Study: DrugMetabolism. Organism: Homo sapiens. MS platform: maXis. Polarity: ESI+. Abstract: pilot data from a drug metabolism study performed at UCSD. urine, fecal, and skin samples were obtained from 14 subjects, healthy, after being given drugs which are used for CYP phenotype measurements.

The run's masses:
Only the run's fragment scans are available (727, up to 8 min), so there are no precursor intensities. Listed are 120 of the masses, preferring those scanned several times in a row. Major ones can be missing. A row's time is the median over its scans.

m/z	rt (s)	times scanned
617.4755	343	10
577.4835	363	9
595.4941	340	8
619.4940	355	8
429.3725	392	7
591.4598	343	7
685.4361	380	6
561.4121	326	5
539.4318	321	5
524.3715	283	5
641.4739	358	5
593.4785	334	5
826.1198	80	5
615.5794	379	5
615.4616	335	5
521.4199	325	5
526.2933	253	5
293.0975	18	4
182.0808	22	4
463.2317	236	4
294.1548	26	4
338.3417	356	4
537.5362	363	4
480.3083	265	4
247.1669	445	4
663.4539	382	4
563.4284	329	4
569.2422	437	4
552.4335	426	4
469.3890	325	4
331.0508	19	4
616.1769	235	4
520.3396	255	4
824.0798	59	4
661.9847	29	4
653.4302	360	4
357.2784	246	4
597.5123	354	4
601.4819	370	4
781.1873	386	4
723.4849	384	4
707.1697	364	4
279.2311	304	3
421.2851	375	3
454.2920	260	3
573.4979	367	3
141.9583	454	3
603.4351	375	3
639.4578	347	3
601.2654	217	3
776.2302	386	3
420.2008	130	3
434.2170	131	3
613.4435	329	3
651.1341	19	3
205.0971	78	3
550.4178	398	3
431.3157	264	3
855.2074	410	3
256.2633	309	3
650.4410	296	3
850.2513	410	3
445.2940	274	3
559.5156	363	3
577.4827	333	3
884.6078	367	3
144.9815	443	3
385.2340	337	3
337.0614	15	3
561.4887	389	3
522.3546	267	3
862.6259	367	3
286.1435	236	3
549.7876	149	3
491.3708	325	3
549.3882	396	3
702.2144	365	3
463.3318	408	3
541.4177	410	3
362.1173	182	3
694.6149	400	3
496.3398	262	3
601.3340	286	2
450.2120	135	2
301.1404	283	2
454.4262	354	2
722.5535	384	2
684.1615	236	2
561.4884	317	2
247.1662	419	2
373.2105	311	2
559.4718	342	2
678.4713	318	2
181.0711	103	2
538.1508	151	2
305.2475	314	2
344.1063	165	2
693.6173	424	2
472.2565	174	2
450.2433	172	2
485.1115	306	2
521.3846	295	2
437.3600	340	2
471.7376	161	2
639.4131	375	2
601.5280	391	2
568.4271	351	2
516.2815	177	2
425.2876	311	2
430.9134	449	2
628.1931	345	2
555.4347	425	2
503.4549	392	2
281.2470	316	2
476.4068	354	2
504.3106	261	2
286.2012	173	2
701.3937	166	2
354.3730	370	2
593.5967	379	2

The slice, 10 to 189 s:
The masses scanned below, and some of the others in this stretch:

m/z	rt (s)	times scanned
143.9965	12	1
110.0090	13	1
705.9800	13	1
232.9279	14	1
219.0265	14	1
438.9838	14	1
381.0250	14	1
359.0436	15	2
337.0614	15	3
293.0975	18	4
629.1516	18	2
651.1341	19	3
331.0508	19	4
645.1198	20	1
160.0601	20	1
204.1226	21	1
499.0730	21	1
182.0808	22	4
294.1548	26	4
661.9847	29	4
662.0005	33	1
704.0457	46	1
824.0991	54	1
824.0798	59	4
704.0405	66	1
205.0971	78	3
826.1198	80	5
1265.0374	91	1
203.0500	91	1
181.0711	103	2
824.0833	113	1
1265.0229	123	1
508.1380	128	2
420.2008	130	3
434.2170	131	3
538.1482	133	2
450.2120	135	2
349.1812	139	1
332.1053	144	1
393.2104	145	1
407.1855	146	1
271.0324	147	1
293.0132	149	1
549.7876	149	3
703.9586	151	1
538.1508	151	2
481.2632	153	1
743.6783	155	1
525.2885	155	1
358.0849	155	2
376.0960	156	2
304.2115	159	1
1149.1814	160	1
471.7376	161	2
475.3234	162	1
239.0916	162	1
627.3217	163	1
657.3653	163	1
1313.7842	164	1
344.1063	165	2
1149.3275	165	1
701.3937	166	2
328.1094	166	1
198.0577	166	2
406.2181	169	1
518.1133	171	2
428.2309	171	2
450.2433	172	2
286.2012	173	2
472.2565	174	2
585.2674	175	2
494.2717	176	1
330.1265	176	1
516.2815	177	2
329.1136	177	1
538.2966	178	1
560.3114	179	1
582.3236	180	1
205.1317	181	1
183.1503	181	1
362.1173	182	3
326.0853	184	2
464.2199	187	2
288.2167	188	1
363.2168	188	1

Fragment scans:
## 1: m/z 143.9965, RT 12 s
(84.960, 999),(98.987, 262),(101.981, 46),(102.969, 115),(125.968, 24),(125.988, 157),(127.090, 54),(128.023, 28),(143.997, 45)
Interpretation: Reads as inorganic or metal-containing ion.

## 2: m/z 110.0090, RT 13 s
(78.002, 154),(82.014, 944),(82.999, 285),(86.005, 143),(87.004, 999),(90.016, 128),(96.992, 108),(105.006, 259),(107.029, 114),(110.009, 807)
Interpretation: Likely magnesium adduct ion: MgC3H4NO2+. A better scan would help confirm this.

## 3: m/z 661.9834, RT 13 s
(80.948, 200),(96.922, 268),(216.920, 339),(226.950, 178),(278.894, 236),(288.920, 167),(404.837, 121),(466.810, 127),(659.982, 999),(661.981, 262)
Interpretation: Reads as inorganic or metal-containing ion.

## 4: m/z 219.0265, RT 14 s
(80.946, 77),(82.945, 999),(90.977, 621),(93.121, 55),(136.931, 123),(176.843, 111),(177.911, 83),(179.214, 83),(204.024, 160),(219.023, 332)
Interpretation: Reads as inorganic or metal-containing ion. A better scan would help confirm this.

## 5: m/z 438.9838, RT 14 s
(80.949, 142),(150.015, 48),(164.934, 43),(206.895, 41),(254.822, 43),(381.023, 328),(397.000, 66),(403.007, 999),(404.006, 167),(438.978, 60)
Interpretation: Ion formula probably C17H9Cl2F3N2NaO3+.
Peak assignments: 381.023 C17H9ClF3N2O3+ (ClNa lost); 403.007 C17H8ClF3N2NaO3+ (HCl lost); 438.978 precursor

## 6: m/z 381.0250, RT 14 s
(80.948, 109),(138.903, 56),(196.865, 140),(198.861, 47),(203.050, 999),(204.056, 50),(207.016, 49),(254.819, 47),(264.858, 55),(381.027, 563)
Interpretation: Ranked ion formulas (unconfirmed): C16H15BrFN2O3+ 0.16.

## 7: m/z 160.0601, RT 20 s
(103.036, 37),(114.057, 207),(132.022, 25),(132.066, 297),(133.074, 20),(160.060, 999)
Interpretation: Ion C6H10NO4+, likely [M+H]+ of C6H9NO4; structure open. A better scan would help confirm this.
Peak assignments: 132.066 C5H10NO3+ (CO lost); 160.060 precursor
Chance of each structure for C6H9NO4 [M+H]+: methyl 3-formyloxy-2-methyliminopropanoate, CN=C(COC=O)C(=O)OC, p=0.07; 6-methyl-5-oxomorpholine-3-carboxylic acid, CC1OCC(C(=O)O)NC1=O, p=0.07; 3-formyl-1,3-oxazinane-2-carboxylic acid, O=CN1CCCOC1C(=O)O, p=0.04; none of these, p=0.82

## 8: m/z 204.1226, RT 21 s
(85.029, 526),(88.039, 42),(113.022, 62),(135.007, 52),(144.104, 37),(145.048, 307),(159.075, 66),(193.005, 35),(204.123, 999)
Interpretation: The ion is C9H18NO4+. A better scan would help confirm this.
Peak assignments: 85.029 C4H5O2+; 88.039 C3H6NO2+; 204.123 precursor

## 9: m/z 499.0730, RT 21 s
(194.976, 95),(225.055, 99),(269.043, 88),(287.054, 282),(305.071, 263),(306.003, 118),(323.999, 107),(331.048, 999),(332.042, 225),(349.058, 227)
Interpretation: Unassigned.

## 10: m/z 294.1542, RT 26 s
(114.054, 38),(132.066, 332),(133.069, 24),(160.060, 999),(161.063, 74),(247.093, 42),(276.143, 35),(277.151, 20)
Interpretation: Ion C12H24NO7+, likely [M+H]+ of C12H23NO7; structure open. Likely class: Carboxylic acids and derivatives.
Peak assignments: 132.066 C5H10NO3+; 160.060 C6H10NO4+

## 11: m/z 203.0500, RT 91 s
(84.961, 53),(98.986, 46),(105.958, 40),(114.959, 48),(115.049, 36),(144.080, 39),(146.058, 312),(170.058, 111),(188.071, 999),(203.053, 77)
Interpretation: Likely calcium adduct ion: CaC8H16OCl+.

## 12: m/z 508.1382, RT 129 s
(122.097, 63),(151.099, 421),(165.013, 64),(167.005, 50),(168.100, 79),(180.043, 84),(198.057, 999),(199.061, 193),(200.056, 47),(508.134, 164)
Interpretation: Ion formula probably C22H26N3O9S+.

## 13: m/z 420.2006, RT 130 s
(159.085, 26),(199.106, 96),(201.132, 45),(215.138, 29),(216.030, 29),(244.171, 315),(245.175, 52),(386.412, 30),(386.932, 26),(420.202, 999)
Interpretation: Ion C22H30NO7+, likely [M+H]+ of C22H29NO7; structure open. A better scan would help confirm this.
Peak assignments: 216.030 C11H6NO4+; 244.171 C16H22NO+; 420.202 precursor
Chance of each structure for C22H29NO7 [M+H]+: O=C(O)C1OC(Oc2ccc3c(c2)C24CCCCC2C(C3)NCC4)C(O)C(O)C1O, p=0.35; O=C(O)C1OC(Oc2ccc3c(c2)C24CCNC(CC2)CC4CC3)C(O)C(O)C1O, p=0.09; none of these, p=0.56

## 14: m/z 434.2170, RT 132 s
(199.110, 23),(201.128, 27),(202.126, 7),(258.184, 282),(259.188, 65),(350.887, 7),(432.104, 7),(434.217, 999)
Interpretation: Ion formula probably C23H32NO7+. A better scan would help confirm this.
Peak assignments: 201.128 C14H17O+; 258.184 C17H24NO+; 434.217 precursor
Chance of each structure for C23H31NO7 [M+H]+: dextrorphan O-glucuronide, CN1CCC23CCCCC2C1Cc1ccc(OC2OC(C(=O)O)C(O)C(O)C2O)cc13, p=0.24; CN1CCC23CCC1CC2CCc1ccc(OC2OC(C(=O)O)C(O)C(O)C2O)cc13, p=0.03; none of these, p=0.73

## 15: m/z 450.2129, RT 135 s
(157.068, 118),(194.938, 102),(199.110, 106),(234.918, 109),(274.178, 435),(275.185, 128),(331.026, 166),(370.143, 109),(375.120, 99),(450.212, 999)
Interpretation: Ion formula probably C23H32NO8+. A better scan would help confirm this.

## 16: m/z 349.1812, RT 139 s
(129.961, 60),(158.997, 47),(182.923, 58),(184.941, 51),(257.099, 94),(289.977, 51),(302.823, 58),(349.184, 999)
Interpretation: Ion formula probably C14H30NaO8+. Another ion of the same compound would help confirm this.

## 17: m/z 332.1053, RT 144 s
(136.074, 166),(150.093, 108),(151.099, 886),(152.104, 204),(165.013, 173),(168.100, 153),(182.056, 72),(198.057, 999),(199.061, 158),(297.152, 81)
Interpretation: Ion formula probably C16H18N3O3S+. A better scan would help confirm this.

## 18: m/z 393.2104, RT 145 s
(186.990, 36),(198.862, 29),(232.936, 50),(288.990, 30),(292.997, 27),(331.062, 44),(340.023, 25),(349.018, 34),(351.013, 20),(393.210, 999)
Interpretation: Ion formula probably C16H34NaO9+. Another ion of the same compound would help confirm this.

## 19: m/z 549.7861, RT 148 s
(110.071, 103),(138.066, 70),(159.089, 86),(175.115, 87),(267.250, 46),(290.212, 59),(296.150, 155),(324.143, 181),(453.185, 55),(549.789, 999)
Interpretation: Fragments with one fitting formula: 138.066 C6H8N3O+, 110.071 C5H8N3+. Often a marker: 110.071 (histidine immonium); isomers are possible.

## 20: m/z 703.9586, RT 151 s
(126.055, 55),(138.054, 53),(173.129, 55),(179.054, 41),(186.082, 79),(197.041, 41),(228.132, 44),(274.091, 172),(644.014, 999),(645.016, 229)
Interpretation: Fragments with one fitting formula: 173.129 C8H17N2O2+, 126.055 C6H8NO2+.

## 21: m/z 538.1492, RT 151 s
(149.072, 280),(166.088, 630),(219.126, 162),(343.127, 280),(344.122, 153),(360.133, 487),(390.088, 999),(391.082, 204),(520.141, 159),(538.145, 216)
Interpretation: Tentatively COc1ccc2nc(S(=O)Cc3ncc(COC4OC(C(=O)O)C(O)C(O)C4O)c(OC)c3C)[nH]c2c1 or a related isomer (C23H27N3O10S, [M+H]+). Likely class: Benzimidazoles.
Peak assignments: 149.072 C8H9N2O+; 219.126 C13H17NO2+•; 343.127 C22H19N2S+; 390.088 C18H18N2O6S+•; 538.145 precursor

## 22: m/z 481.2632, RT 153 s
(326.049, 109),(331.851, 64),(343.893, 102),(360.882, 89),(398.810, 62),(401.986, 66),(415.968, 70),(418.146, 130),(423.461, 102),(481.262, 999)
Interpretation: Ion formula probably C20H42NaO11+. Another ion of the same compound would help confirm this.

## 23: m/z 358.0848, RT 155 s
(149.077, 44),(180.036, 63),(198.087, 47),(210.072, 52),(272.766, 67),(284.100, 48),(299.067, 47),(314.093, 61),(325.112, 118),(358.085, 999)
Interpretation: Ion formula probably C17H16N3O4S+. A better scan would help confirm this.

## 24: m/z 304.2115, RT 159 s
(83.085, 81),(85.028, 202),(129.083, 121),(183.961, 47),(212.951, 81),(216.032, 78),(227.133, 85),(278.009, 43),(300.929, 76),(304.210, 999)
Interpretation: Fragments with one fitting formula: 85.028 C4H5O2+, 83.085 C6H11+.

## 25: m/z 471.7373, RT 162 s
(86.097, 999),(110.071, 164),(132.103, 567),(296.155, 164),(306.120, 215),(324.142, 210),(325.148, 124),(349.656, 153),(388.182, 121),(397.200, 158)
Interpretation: Fragments with one fitting formula: 110.071 C5H8N3+, 86.097 C5H12N+. Often a marker: 110.071 (histidine immonium), 86.097 (leucine or isoleucine immonium); isomers are possible.

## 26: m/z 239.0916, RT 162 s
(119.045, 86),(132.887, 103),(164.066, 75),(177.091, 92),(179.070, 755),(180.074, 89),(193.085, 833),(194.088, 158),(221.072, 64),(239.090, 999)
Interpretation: The ion is C12H15O5+. A better scan would help confirm this.

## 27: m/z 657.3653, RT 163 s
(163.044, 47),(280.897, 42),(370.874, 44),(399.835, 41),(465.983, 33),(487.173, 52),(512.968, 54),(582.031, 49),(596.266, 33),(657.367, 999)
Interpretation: Ion formula probably C28H58NaO15+. Another ion of the same compound would help confirm this.

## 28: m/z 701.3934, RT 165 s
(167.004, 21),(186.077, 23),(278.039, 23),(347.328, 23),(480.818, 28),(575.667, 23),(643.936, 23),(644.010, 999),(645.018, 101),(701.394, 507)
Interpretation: Ion formula probably C30H62NaO16+. Another ion of the same compound would help confirm this. Much of the strong signal is not assigned to this ion.

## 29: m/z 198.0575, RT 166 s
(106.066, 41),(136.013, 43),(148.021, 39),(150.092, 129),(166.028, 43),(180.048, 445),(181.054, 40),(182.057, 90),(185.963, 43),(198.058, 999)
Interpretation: Ion C9H12NO2S+, likely [M+H]+ of C9H11NO2S; structure open. A better scan would help confirm this.
Peak assignments: 106.066 C7H8N+ (C2H4O2S lost); 148.021 C8H6NS+; 150.092 C9H12NO+ (OS lost); 180.048 C9H10NOS+ (H2O lost); 198.058 precursor

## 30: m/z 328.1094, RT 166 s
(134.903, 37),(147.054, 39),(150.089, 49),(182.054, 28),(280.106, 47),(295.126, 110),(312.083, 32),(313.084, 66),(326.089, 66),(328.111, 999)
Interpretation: Ion formula probably C17H18N3O2S+. A better scan would help confirm this.

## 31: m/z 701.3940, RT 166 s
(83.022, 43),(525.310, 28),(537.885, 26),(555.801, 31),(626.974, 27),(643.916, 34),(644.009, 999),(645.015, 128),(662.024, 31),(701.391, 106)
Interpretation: Ion formula probably C30H62NaO16+. Another ion of the same compound would help confirm this. Much of the strong signal is not assigned to this ion.

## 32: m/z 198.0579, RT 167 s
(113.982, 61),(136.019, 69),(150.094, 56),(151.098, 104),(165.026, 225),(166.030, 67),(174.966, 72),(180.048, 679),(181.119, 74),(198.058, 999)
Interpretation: Ion C9H12NO2S+, likely [M+H]+ of C9H11NO2S; structure open. A better scan would help confirm this.
Peak assignments: 180.048 C9H10NOS+ (H2O lost); 198.058 precursor

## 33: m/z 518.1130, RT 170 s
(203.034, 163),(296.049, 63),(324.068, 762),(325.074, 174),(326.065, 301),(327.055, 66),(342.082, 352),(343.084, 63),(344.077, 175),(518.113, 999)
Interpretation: Tentatively 1-hydroxymidazolam beta-glucuronide, O=C(O)C1OC(OCc2ncc3n2-c2ccc(Cl)cc2C(c2ccccc2F)=NC3)C(O)C(O)C1O or a related isomer (C24H21ClFN3O7, [M+H]+). Likely class: Benzodiazepines.
Peak assignments: 203.034 C11H7O4+; 296.049 C14H12ClFNO3+; 324.068 C18H11FNO4+; 326.065 C17H12NO6+; 344.077 C17H14NO7+; 518.113 precursor

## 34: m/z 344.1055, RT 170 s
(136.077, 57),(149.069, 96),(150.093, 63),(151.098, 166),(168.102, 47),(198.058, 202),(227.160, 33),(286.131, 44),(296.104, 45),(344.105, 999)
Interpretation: Ion formula probably C17H18N3O3S+.

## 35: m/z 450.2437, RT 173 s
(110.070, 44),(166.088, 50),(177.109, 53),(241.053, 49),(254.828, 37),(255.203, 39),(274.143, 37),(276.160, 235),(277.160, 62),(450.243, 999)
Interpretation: Fragments with one fitting formula: 110.070 C5H8N3+. Often a marker: 110.070 (histidine immonium); isomers are possible.

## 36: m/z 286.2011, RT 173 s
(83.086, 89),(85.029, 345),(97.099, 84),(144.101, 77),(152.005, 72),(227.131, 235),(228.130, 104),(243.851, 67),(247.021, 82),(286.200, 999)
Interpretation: The ion is C15H28NO4+.

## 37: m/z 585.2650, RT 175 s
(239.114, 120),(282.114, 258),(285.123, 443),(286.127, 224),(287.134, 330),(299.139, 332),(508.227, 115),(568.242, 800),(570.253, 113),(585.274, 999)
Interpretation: Not annotated.

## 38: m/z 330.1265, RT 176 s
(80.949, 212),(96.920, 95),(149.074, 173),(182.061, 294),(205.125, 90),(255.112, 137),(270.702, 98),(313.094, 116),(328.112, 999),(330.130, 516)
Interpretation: Ranked ion formulas (unconfirmed): C17H20N3O2S+ 0.22.

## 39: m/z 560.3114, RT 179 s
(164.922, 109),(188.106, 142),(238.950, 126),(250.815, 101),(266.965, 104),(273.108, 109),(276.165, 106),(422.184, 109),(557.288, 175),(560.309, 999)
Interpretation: Ion formula probably C33H42N3O5+.

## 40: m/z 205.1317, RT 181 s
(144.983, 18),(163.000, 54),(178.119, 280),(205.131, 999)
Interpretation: Ion formula probably C10H18N2NaO+. A better scan would help confirm this.

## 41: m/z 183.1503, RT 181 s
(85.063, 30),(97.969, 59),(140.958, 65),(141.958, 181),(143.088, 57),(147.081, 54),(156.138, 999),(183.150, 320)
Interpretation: Ion C10H19N2O+, likely [M+H]+ of C10H18N2O; structure open.
Peak assignments: 156.138 C9H18NO+ (HCN lost); 183.150 precursor
Chance of each structure for C10H18N2O [M+H]+: 2-methyl-2-(oxolan-2-ylmethylamino)butanenitrile, CCC(C)(C#N)NCC1CCCO1, p=0.04; 2-(oxolan-2-ylmethylamino)pentanenitrile, CCCC(C#N)NCC1CCCO1, p=0.03; CN(CC1CCCO1)C(C)(C)C#N, p=0.03; none of these, p=0.90

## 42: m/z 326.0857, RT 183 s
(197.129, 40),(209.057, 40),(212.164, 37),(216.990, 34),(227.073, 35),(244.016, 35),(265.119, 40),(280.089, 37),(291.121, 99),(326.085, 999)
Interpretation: Ion formula probably C18H14ClFN3+.

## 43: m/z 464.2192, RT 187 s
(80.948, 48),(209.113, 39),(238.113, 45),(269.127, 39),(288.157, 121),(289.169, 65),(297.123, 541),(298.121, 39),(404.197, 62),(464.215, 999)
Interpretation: Losses from the precursor: C2H4O2 to 404.197.

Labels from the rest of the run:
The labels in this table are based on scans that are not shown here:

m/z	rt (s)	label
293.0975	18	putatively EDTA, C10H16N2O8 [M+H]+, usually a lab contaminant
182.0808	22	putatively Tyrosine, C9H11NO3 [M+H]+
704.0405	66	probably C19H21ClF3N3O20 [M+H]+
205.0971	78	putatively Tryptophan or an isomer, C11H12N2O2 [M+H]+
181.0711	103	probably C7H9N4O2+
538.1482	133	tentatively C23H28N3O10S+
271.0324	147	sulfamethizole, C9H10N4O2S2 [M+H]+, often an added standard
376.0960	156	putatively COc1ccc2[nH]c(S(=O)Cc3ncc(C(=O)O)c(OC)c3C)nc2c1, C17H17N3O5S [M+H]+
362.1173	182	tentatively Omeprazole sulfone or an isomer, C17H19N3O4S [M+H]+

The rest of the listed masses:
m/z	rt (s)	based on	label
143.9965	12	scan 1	probably an inorganic or metal-containing ion
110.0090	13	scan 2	probably a magnesium adduct ion
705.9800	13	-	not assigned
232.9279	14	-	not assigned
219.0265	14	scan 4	probably an inorganic or metal-containing ion
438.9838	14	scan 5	tentatively C17H9Cl2F3N2NaO3+
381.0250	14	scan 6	not assigned
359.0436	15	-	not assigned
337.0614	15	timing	probably [M+2Na-H]+ of the molecule that gives 293.0975 (putatively EDTA), usually a lab contaminant
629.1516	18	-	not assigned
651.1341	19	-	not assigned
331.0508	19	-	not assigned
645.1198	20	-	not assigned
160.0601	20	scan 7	probably C6H9NO4 [M+H]+
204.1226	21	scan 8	probably C9H18NO4+
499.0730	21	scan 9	not assigned
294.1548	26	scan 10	probably C12H23NO7 [M+H]+
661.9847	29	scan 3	probably an inorganic or metal-containing ion
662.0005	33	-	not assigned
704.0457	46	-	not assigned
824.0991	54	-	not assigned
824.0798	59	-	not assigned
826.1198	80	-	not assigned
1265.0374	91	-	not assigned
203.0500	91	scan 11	probably a calcium adduct ion
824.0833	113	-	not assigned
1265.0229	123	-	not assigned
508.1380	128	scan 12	tentatively C22H26N3O9S+
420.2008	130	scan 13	probably C22H29NO7 [M+H]+
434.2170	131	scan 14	tentatively C23H32NO7+
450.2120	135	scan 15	tentatively C23H32NO8+
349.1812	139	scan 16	tentatively C14H30NaO8+
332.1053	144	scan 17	tentatively C16H18N3O3S+
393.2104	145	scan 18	tentatively C16H34NaO9+
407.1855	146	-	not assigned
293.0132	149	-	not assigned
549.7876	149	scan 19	not assigned
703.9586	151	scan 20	not assigned
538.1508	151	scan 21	tentatively COc1ccc2nc(S(=O)Cc3ncc(COC4OC(C(=O)O)C(O)C(O)C4O)c(OC)c3C)[nH]c2c1 or an isomer, C23H27N3O10S [M+H]+
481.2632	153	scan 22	tentatively C20H42NaO11+
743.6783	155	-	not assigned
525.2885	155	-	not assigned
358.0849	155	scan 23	tentatively C17H16N3O4S+
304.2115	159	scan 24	not assigned
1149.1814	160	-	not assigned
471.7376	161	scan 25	not assigned
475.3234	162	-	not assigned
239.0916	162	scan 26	probably C12H15O5+
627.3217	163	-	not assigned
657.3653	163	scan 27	tentatively C28H58NaO15+
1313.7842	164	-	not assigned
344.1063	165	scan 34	tentatively C17H18N3O3S+
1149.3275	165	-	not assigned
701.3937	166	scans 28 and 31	tentatively C30H62NaO16+ (the spectrum may be mixed)
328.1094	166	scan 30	tentatively C17H18N3O2S+
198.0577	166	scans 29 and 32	probably C9H11NO2S [M+H]+
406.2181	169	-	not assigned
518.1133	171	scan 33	tentatively 1-hydroxymidazolam beta-glucuronide or an isomer, C24H21ClFN3O7 [M+H]+
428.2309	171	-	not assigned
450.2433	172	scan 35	not assigned
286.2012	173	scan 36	probably C15H28NO4+
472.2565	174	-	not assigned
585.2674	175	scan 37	not assigned
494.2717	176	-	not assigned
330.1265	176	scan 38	not assigned
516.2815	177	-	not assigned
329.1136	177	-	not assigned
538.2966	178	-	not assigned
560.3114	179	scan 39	tentatively C33H42N3O5+
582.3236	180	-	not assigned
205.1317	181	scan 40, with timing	probably [M+Na]+ of the molecule that gives 183.1503 (C10H18N2O)
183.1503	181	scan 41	probably C10H18N2O [M+H]+
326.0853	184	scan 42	tentatively C18H14ClFN3+
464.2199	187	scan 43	not assigned
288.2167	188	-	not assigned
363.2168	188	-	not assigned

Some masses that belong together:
- At 18 s, 2 masses probably come from one molecule, putatively EDTA (C10H16N2O8), usually a lab contaminant: 293.0975 [M+H]+ and 337.0614 [M+2Na-H]+.
- At 181 s, 2 masses probably come from one molecule, C10H18N2O: 183.1503 [M+H]+ and 205.1317 [M+Na]+.